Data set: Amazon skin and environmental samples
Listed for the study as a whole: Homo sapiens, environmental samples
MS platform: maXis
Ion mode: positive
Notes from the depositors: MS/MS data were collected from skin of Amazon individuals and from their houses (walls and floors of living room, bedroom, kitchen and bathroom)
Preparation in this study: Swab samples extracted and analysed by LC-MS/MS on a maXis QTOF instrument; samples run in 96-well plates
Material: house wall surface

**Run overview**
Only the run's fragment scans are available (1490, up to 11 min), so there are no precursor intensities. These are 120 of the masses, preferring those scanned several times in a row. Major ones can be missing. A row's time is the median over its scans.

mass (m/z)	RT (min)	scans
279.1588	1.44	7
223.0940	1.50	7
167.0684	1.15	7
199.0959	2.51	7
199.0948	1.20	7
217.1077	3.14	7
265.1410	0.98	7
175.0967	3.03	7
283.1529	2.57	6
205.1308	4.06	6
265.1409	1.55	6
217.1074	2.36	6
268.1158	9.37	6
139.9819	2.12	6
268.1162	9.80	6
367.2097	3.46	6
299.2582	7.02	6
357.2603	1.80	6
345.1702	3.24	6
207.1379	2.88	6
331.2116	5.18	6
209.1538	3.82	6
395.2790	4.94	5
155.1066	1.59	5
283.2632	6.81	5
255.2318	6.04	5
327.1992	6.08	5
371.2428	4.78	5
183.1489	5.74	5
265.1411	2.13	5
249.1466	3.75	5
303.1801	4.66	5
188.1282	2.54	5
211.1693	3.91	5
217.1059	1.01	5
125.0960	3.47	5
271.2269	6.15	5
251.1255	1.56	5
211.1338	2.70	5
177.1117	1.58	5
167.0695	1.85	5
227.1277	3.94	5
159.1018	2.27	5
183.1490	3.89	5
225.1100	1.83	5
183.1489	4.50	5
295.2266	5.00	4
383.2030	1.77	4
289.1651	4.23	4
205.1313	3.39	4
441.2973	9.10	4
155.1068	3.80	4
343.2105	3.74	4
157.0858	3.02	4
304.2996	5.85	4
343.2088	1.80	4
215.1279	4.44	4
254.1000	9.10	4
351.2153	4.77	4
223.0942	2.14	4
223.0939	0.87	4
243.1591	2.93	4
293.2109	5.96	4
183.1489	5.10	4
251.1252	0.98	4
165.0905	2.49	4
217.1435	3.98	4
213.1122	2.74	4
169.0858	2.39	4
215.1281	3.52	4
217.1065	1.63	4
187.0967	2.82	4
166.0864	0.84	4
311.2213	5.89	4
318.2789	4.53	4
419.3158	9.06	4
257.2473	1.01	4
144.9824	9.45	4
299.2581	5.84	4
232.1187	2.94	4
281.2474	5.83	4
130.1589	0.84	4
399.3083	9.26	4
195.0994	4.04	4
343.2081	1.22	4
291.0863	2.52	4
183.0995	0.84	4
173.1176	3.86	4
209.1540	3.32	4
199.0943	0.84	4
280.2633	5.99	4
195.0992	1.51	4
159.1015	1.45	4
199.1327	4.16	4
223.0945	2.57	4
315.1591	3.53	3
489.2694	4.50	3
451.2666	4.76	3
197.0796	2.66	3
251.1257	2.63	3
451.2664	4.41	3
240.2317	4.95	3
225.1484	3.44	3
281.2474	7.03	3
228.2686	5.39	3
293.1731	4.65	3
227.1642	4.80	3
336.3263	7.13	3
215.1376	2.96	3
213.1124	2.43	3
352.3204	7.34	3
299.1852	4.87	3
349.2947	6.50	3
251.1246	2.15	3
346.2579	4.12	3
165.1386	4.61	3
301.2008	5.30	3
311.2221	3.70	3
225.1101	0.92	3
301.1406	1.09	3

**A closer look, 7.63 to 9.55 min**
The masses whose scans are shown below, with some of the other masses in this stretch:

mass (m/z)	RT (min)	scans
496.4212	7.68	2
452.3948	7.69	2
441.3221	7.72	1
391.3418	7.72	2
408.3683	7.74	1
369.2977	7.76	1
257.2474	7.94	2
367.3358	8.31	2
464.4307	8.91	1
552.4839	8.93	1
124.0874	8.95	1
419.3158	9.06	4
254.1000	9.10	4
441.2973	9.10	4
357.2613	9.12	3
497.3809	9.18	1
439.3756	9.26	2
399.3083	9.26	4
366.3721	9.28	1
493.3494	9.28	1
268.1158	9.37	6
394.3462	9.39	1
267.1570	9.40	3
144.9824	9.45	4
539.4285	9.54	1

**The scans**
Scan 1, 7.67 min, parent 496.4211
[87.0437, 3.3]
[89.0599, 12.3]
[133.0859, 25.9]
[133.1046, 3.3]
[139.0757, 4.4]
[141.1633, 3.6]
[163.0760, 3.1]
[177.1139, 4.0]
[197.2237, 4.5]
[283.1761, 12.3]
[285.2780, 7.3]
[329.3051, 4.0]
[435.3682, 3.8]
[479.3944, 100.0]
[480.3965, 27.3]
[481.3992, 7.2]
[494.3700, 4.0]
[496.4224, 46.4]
Ion C26H58NO7+, likely [M+NH4]+ of C26H54O7; structure open. Estimated probability 0.94. Likely class: Organooxygen compounds.
Chance of each structure for C26H54O7 [M+NH4]+: 53% 3,6,9,12,15,18-Hexaoxadotriacontan-1-ol, CCCCCCCCCCCCCCOCCOCCOCCOCCOCCOCCO; 47% something else
Peak assignments: 139.0757: C8H11O2+; 283.1761: C12H27O7+; 479.3944: C26H55O7+ (NH3 lost); 496.4224: C26H58NO7+ (precursor)

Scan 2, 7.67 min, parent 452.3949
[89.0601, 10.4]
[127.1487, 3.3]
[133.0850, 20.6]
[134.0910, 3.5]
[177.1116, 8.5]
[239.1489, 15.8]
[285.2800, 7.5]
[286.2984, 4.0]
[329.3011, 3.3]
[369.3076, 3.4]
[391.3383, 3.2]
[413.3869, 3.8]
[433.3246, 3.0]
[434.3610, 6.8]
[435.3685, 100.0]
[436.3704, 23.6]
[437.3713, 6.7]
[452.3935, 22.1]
[M+NH4]+ of C24H50O6; a weak lead is CCCCCCCCCCCCCCOCCOCCOCCOCCOCCO or something close to it. Estimated probability 0.52. Likely class: Organooxygen compounds.
Peak assignments: 239.1489: C10H23O6+; 435.3685: C24H51O6+ (NH3 lost); 452.3935: C24H54NO6+ (precursor)

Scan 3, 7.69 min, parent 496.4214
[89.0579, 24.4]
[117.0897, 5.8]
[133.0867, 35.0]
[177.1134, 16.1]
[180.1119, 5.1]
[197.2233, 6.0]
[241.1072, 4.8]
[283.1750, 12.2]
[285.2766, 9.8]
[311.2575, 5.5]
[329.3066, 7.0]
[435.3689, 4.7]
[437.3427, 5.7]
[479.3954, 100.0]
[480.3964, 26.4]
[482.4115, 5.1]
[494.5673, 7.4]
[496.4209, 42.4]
Best ion formula, uncertain: C26H58NO7+. Estimated probability 0.57.
Chance of each structure for C26H54O7 [M+NH4]+: 32% 3,6,9,12,15,18-Hexaoxadotriacontan-1-ol, CCCCCCCCCCCCCCOCCOCCOCCOCCOCCOCCO; 68% something else
Peak assignments: 283.1750: C12H27O7+; 435.3689: C24H51O6+ (C2H7NO lost); 479.3954: C26H55O7+ (NH3 lost); 496.4209: C26H58NO7+ (precursor)

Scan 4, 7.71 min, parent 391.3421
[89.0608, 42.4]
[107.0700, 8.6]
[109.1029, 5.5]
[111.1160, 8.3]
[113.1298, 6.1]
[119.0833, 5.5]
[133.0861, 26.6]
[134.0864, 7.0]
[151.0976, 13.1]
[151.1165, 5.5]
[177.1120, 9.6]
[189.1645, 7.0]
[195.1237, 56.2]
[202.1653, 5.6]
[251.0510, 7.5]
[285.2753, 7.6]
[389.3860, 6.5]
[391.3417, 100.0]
Best ion formula, uncertain: C22H47O5+. Estimated probability 0.62.
Chance of each structure for C22H46O5 [M+H]+: 38% 2-[2-[2-(2-tetradecoxyethoxy)ethoxy]ethoxy]ethanol, CCCCCCCCCCCCCCOCCOCCOCCOCCO; 4% 2-[2-[2-(2-tetradecan-6-yloxyethoxy)ethoxy]ethoxy]ethanol, CCCCCCCCC(CCCCC)OCCOCCOCCOCCO; 58% something else
Peak assignments: 107.0700: C4H11O3+; 111.1160: C8H15+; 189.1645: C14H21+; 195.1237: C8H19O5+; 391.3417: C22H47O5+ (precursor)

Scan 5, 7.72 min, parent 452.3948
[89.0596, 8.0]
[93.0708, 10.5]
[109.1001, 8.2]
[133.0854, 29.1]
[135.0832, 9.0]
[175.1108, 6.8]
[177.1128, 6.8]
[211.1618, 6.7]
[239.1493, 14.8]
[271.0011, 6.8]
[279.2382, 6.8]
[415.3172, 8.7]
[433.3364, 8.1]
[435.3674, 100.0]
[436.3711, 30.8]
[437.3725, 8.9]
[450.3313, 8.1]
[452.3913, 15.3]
Ion C24H54NO6+, likely [M+NH4]+ of C24H50O6; structure open. Estimated probability 0.91. Likely class: Organooxygen compounds. This scan alone may not settle the call.
Chance of each structure for C24H50O6 [M+NH4]+: 47% CCCCCCCCCCCCCCOCCOCCOCCOCCOCCO; 53% something else
Peak assignments: 93.0708: C7H9+; 109.1001: C8H13+; 175.1108: C12H15O+; 239.1493: C10H23O6+; 435.3674: C24H51O6+ (NH3 lost); 452.3913: C24H54NO6+ (precursor)

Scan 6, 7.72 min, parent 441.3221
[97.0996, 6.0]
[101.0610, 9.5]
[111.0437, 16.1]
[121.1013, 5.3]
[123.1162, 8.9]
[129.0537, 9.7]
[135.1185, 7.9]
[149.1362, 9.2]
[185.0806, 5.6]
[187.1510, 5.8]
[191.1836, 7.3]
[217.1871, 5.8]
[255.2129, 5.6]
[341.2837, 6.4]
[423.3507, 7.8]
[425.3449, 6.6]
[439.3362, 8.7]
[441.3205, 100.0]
Best ion formula, uncertain: C25H45O6+.

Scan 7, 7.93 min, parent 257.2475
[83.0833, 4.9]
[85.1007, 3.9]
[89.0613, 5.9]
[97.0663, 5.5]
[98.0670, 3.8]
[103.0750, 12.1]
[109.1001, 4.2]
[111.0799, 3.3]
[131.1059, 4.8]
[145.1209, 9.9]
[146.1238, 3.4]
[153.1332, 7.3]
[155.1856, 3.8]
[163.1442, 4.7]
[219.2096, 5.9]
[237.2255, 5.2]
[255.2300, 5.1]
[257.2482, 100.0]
The ion is C16H33O2+. This scan alone may not settle the call.

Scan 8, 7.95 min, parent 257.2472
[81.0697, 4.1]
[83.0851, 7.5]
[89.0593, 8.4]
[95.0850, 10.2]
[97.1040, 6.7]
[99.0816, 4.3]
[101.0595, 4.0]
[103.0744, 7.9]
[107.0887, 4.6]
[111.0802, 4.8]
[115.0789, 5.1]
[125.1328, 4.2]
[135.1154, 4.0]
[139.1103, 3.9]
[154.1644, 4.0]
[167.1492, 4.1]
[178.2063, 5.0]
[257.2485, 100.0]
The ion is C16H33O2+.

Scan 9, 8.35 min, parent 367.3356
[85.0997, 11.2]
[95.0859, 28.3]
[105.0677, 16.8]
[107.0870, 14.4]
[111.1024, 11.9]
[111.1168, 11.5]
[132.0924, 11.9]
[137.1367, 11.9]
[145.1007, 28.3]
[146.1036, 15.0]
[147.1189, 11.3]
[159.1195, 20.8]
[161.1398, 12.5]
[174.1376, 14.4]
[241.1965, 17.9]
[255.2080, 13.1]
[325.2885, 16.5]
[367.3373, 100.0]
Best ion formula, uncertain: C27H43+.

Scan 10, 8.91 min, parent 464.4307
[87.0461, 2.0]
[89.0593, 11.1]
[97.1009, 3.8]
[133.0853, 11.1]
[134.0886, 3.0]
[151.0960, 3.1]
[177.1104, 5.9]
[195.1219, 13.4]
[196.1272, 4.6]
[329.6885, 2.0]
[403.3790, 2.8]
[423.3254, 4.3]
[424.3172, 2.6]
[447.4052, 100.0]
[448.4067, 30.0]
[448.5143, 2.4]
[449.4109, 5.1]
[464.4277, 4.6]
[M+NH4]+ of C26H54O5; a weak lead is 2-[2-[2-(2-octadecoxyethoxy)ethoxy]ethoxy]ethanol, CCCCCCCCCCCCCCCCCCOCCOCCOCCOCCO or something close to it. Estimated probability 0.54. Likely class: Organooxygen compounds.
Peak assignments: 195.1219: C8H19O5+; 447.4052: C26H55O5+ (NH3 lost); 464.4277: C26H58NO5+ (precursor)

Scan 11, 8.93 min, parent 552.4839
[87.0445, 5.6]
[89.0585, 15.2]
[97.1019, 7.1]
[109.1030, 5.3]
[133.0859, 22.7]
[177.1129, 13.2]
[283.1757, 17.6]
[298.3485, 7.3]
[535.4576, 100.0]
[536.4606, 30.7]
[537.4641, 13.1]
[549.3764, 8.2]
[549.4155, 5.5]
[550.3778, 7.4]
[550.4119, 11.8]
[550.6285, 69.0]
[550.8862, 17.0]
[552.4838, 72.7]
Best ion formula, uncertain: C30H66NO7+. This scan alone may not settle the call.

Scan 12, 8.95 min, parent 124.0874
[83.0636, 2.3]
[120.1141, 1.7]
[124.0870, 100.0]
The ion is C6H10N3+. This scan alone may not settle the call.

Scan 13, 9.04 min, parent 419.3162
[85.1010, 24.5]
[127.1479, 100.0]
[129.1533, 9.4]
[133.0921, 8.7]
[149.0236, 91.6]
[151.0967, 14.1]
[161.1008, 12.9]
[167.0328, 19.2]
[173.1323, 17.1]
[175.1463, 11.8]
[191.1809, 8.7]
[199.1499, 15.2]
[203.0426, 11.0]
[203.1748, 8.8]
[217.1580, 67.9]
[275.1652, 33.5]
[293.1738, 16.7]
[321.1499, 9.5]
Likely Diisononyl phthalate, CC(C)CCCCCCOC(=O)c1ccccc1C(=O)OCCCCCCC(C)C or a close isomer (C26H42O4, [M+H]+). Estimated probability 0.80. Likely class: Benzene and substituted derivatives.
Chance of each structure for C26H42O4 [M+H]+: 45% Diisononyl phthalate, CC(C)CCCCCCOC(=O)c1ccccc1C(=O)OCCCCCCC(C)C; 17% Dinonyl phthalate, CCCCCCCCCOC(=O)c1ccccc1C(=O)OCCCCCCCCC; 7% Di(2,6-dimethyl-4-heptyl) phthalate, CC(C)CC(CC(C)C)OC(=O)c1ccccc1C(=O)OC(CC(C)C)CC(C)C; 6% Bis(3,5,5-trimethylhexyl) phthalate, CC(CCOC(=O)c1ccccc1C(=O)OCCC(C)CC(C)(C)C)CC(C)(C)C; 4% dinonyl benzene-1,4-dicarboxylate, CCCCCCCCCOC(=O)c1ccc(C(=O)OCCCCCCCCC)cc1; 21% something else
Peak assignments: 85.1010: C6H13+; 127.1479: C9H19+; 149.0236: C8H5O3+; 151.0967: C6H15O4+; 167.0328: C8H7O4+; 173.1323: C13H17+; 217.1580: C15H21O+; 275.1652: C17H23O3+; 293.1738: C17H25O4+

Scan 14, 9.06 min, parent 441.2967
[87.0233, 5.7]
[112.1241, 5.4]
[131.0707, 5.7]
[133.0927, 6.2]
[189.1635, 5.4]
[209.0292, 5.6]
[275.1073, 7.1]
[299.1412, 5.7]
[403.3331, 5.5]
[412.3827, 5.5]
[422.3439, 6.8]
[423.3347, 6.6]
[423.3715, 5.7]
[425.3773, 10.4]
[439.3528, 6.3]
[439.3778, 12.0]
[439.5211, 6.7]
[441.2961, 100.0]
Elutes with scan 13, and together they fit one molecule, C26H42O4, as [M+H]+ there and [M+Na]+ here. The ion is then C26H42NaO4+.

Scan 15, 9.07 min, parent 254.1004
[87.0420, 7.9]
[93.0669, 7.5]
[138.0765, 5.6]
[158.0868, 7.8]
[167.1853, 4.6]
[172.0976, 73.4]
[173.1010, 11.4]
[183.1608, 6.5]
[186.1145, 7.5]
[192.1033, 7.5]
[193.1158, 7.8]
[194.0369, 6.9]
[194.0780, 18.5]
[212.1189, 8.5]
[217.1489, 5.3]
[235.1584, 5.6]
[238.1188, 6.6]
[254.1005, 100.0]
Ion C10H17NNaO5+, likely [M+Na]+ of C10H17NO5; structure open. Estimated probability 0.72. Likely class: Carboxylic acids and derivatives. This scan alone may not settle the call.
Chance of each structure for C10H17NO5 [M+Na]+: 28% 2-[acetyl(2-acetyloxyethyl)amino]ethyl acetate, CC(=O)OCCN(CCOC(C)=O)C(C)=O; 5% CC(=O)OC1CN2CCC(O)C2C(O)C1O; 4% (2-acetamido-3-acetyloxy-2-methylpropyl) acetate, CC(=O)NC(C)(COC(C)=O)COC(C)=O; 3% CC(=O)OC1CCN2CC(O)C(O)C(O)C12; 60% something else
Peak assignments: 138.0765: C4H12NO4+; 172.0976: C8H14NO3+ (C2H3NaO2 lost); 194.0780: C8H13NNaO3+ (C2H4O2 lost); 254.1005: C10H17NNaO5+ (precursor)

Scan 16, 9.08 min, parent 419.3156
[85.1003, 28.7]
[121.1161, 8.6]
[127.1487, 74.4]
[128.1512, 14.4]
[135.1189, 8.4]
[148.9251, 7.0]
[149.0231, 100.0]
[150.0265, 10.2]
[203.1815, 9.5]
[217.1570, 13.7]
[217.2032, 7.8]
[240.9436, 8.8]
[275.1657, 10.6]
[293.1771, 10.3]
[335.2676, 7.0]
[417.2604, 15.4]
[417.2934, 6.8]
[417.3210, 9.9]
The ion is C26H43O4+. This scan alone may not settle the call. Estimated probability 0.96.
Peak assignments: 85.1003: C6H13+; 127.1487: C9H19+; 149.0231: C8H5O3+; 275.1657: C17H23O3+

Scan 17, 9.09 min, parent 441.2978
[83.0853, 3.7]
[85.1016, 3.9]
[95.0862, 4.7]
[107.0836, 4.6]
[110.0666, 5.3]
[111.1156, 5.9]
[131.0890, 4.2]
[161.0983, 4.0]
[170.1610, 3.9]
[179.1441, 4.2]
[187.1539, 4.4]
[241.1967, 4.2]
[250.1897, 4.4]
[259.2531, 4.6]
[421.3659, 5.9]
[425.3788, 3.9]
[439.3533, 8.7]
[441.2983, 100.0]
Appears at about the same time as scan 13, and the two masses fit one molecule, C26H42O4, as [M+H]+ there and [M+Na]+ here. That would make the ion C26H42NaO4+.

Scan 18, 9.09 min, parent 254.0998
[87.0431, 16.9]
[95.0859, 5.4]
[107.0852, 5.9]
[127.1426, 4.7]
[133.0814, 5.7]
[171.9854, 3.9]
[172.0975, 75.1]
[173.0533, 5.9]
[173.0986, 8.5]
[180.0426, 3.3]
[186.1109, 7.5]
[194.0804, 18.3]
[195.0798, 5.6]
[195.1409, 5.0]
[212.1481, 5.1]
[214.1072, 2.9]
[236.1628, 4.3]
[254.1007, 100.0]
Tentatively 2-[acetyl(2-acetyloxyethyl)amino]ethyl acetate, CC(=O)OCCN(CCOC(C)=O)C(C)=O (C10H17NO5, [M+Na]+). Estimated probability 0.59.
Chance of each structure for C10H17NO5 [M+Na]+: 59% 2-[acetyl(2-acetyloxyethyl)amino]ethyl acetate, CC(=O)OCCN(CCOC(C)=O)C(C)=O; 41% something else
Peak assignments: 87.0431: C4H7O2+; 95.0859: C7H11+; 107.0852: C8H11+; 172.0975: C8H14NO3+ (C2H3NaO2 lost); 194.0804: C10H12NO3+; 254.1007: C10H17NNaO5+ (precursor)

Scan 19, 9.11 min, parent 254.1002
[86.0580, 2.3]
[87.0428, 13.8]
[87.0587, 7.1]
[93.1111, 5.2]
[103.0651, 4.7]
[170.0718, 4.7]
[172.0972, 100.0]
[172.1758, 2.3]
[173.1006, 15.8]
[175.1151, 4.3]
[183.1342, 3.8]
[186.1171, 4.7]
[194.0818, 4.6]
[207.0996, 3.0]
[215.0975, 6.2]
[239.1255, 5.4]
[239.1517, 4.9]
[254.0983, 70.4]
Ion C10H17NNaO5+, likely [M+Na]+ of C10H17NO5; structure open. Estimated probability 0.72. Likely class: Carboxylic acids and derivatives. This scan alone may not settle the call.
Chance of each structure for C10H17NO5 [M+Na]+: 28% 2-[acetyl(2-acetyloxyethyl)amino]ethyl acetate, CC(=O)OCCN(CCOC(C)=O)C(C)=O; 5% CC(=O)OC1CN2CCC(O)C2C(O)C1O; 4% (2-acetamido-3-acetyloxy-2-methylpropyl) acetate, CC(=O)NC(C)(COC(C)=O)COC(C)=O; 3% CC(=O)OC1CCN2CC(O)C(O)C(O)C12; 60% something else
Peak assignments: 172.0972: C8H14NO3+ (C2H3NaO2 lost); 194.0818: C10H12NO3+; 254.0983: C10H17NNaO5+ (precursor)

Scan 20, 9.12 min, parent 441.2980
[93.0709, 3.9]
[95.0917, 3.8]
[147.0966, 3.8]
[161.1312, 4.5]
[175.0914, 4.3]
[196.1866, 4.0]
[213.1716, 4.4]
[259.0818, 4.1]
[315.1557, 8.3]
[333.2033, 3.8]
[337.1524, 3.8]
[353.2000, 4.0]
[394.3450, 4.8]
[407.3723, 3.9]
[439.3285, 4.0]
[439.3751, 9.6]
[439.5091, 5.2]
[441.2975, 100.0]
Elutes with scan 13, and together they fit one molecule, C26H42O4, as [M+H]+ there and [M+Na]+ here. The ion is then C26H42NaO4+.

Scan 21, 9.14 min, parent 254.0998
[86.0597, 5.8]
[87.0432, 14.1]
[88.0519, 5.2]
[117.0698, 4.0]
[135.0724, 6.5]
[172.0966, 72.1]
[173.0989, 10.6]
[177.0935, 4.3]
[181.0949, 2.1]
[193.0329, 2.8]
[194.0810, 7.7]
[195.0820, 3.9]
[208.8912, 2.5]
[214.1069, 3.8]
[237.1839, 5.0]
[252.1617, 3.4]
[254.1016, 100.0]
Tentatively 2-[acetyl(2-acetyloxyethyl)amino]ethyl acetate, CC(=O)OCCN(CCOC(C)=O)C(C)=O (C10H17NO5, [M+Na]+). Estimated probability 0.57. Likely class: Carboxylic acids and derivatives.
Chance of each structure for C10H17NO5 [M+Na]+: 57% 2-[acetyl(2-acetyloxyethyl)amino]ethyl acetate, CC(=O)OCCN(CCOC(C)=O)C(C)=O; 43% something else
Peak assignments: 86.0597: C4H8NO+; 87.0432: C4H7O2+; 117.0698: C9H9+; 172.0966: C8H14NO3+ (C2H3NaO2 lost); 194.0810: C10H12NO3+; 214.1069: C10H16NO4+ (HNaO lost); 254.1016: C10H17NNaO5+ (precursor)

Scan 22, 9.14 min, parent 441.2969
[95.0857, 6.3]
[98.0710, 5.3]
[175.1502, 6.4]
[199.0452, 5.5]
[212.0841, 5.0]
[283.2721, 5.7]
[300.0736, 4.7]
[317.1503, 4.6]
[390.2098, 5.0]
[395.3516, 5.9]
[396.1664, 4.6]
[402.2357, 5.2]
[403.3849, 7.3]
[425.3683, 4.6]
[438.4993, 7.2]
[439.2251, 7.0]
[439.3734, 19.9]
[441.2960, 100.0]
Elutes with scan 13, and together they fit one molecule, C26H42O4, as [M+H]+ there and [M+Na]+ here. So this ion is probably C26H42NaO4+.

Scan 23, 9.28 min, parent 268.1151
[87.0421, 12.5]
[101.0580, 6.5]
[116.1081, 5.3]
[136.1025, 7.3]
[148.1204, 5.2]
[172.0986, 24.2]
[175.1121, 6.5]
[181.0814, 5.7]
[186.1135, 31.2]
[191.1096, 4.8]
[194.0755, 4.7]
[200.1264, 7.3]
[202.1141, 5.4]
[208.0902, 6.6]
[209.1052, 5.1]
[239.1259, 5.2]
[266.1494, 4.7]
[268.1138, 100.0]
Best ion formula, uncertain: C11H19NNaO5+. This scan alone may not settle the call.

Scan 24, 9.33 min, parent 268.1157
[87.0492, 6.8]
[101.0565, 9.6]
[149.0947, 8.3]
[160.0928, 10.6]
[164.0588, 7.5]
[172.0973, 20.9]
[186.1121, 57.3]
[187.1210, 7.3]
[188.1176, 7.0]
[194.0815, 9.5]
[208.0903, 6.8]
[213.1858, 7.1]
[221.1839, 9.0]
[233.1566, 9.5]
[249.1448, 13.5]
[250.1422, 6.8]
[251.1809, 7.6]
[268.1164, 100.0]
Best ion formula, uncertain: C11H19NNaO5+. This scan alone may not settle the call.

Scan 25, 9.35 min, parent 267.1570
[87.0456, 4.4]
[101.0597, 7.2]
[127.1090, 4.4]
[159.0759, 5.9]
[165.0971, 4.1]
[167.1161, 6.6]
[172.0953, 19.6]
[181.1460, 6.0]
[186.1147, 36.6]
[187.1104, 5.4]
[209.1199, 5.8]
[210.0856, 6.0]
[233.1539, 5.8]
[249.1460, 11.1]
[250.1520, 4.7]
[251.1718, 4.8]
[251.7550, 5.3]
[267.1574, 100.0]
Mass differences fit H2O to 249.1460.

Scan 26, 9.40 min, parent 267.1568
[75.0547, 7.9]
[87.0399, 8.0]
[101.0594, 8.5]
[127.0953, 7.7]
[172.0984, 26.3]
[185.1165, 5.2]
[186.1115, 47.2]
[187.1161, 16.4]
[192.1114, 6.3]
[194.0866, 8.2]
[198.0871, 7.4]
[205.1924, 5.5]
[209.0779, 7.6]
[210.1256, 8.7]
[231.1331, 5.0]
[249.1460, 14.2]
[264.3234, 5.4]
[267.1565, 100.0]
Mass differences fit H2O to 249.1460. Fragments with one fitting formula: 75.0547 C2H7N2O+.

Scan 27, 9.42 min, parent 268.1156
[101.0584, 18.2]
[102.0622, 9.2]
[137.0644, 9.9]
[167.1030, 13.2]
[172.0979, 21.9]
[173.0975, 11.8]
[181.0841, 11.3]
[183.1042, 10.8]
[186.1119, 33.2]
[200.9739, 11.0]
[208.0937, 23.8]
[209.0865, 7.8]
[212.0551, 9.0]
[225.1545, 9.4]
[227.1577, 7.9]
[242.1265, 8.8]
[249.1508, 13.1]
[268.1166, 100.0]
Best ion formula, uncertain: C11H19NNaO5+.

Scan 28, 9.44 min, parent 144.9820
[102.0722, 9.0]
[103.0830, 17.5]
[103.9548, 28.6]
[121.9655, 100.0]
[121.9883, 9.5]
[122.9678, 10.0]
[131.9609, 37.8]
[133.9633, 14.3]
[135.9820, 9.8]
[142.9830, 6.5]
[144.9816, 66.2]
Likely inorganic or metal-containing ion. Estimated probability 0.80.

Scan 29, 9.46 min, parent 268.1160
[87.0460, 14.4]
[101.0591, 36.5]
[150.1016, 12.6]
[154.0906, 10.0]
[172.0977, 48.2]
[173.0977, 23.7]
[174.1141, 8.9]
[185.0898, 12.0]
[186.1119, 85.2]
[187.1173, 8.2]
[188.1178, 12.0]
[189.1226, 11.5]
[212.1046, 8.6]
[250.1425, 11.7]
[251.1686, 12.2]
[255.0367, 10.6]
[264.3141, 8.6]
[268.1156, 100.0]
Ion C11H19NNaO5+, likely [M+Na]+ of C11H19NO5; structure open. This scan alone may not settle the call. Estimated probability 0.71.
Peak assignments: 101.0591: C5H9O2+; 172.0977: C8H14NO3+ (C3H5NaO2 lost); 186.1119: C9H16NO3+ (C2H3NaO2 lost); 212.1046: C11H16O4+•; 268.1156: C11H19NNaO5+ (precursor)

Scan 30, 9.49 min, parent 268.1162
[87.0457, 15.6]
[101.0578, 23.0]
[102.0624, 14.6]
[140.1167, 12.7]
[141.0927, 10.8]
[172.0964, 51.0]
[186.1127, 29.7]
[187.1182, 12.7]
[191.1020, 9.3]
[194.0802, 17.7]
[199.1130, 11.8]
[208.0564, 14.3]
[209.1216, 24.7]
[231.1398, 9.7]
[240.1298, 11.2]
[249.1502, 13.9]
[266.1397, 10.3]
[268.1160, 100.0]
Best ion formula, uncertain: C11H19NNaO5+. This scan alone may not settle the call.

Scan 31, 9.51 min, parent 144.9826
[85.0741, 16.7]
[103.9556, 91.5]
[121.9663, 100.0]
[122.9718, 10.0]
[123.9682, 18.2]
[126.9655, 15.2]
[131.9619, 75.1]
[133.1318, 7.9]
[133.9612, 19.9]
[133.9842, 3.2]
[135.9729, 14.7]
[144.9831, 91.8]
Likely inorganic or metal-containing ion. Estimated probability 0.80.

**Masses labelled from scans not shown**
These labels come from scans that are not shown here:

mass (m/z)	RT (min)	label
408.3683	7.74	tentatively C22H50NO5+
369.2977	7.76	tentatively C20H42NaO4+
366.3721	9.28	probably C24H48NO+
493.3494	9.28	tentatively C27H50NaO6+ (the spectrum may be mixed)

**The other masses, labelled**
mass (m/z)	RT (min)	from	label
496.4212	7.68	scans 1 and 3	probably C26H54O7 [M+NH4]+
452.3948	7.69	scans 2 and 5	tentatively CCCCCCCCCCCCCCOCCOCCOCCOCCOCCO or an isomer, C24H50O6 [M+NH4]+, usually a lab contaminant
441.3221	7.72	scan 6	tentatively C25H45O6+
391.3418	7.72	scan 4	tentatively C22H47O5+
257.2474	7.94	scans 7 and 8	probably C16H33O2+
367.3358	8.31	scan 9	tentatively C27H43+
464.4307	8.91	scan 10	tentatively 2-[2-[2-(2-octadecoxyethoxy)ethoxy]ethoxy]ethanol or an isomer, C26H54O5 [M+NH4]+, usually a lab contaminant
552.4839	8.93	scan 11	tentatively C30H66NO7+
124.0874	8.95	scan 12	probably C6H10N3+
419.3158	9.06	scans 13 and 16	likely Diisononyl phthalate or an isomer, C26H42O4 [M+H]+, usually a lab contaminant
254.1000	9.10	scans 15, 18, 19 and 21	tentatively 2-[acetyl(2-acetyloxyethyl)amino]ethyl acetate, C10H17NO5 [M+Na]+, usually a lab contaminant
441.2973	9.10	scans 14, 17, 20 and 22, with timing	probably [M+Na]+ of the molecule that gives 419.3158 (likely Diisononyl phthalate or an isomer), usually a lab contaminant
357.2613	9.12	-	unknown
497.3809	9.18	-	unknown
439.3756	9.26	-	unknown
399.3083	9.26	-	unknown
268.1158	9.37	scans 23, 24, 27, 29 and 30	probably C11H19NO5 [M+Na]+
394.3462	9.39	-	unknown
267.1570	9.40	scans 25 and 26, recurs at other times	unknown (perhaps background, or a peak's tail)
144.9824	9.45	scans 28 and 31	probably an inorganic or metal-containing ion
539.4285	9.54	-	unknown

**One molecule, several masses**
- At 9.06 min, 2 masses probably come from one molecule, likely Diisononyl phthalate or an isomer (C26H42O4), usually a lab contaminant: 419.3158 [M+H]+ and 441.2973 [M+Na]+.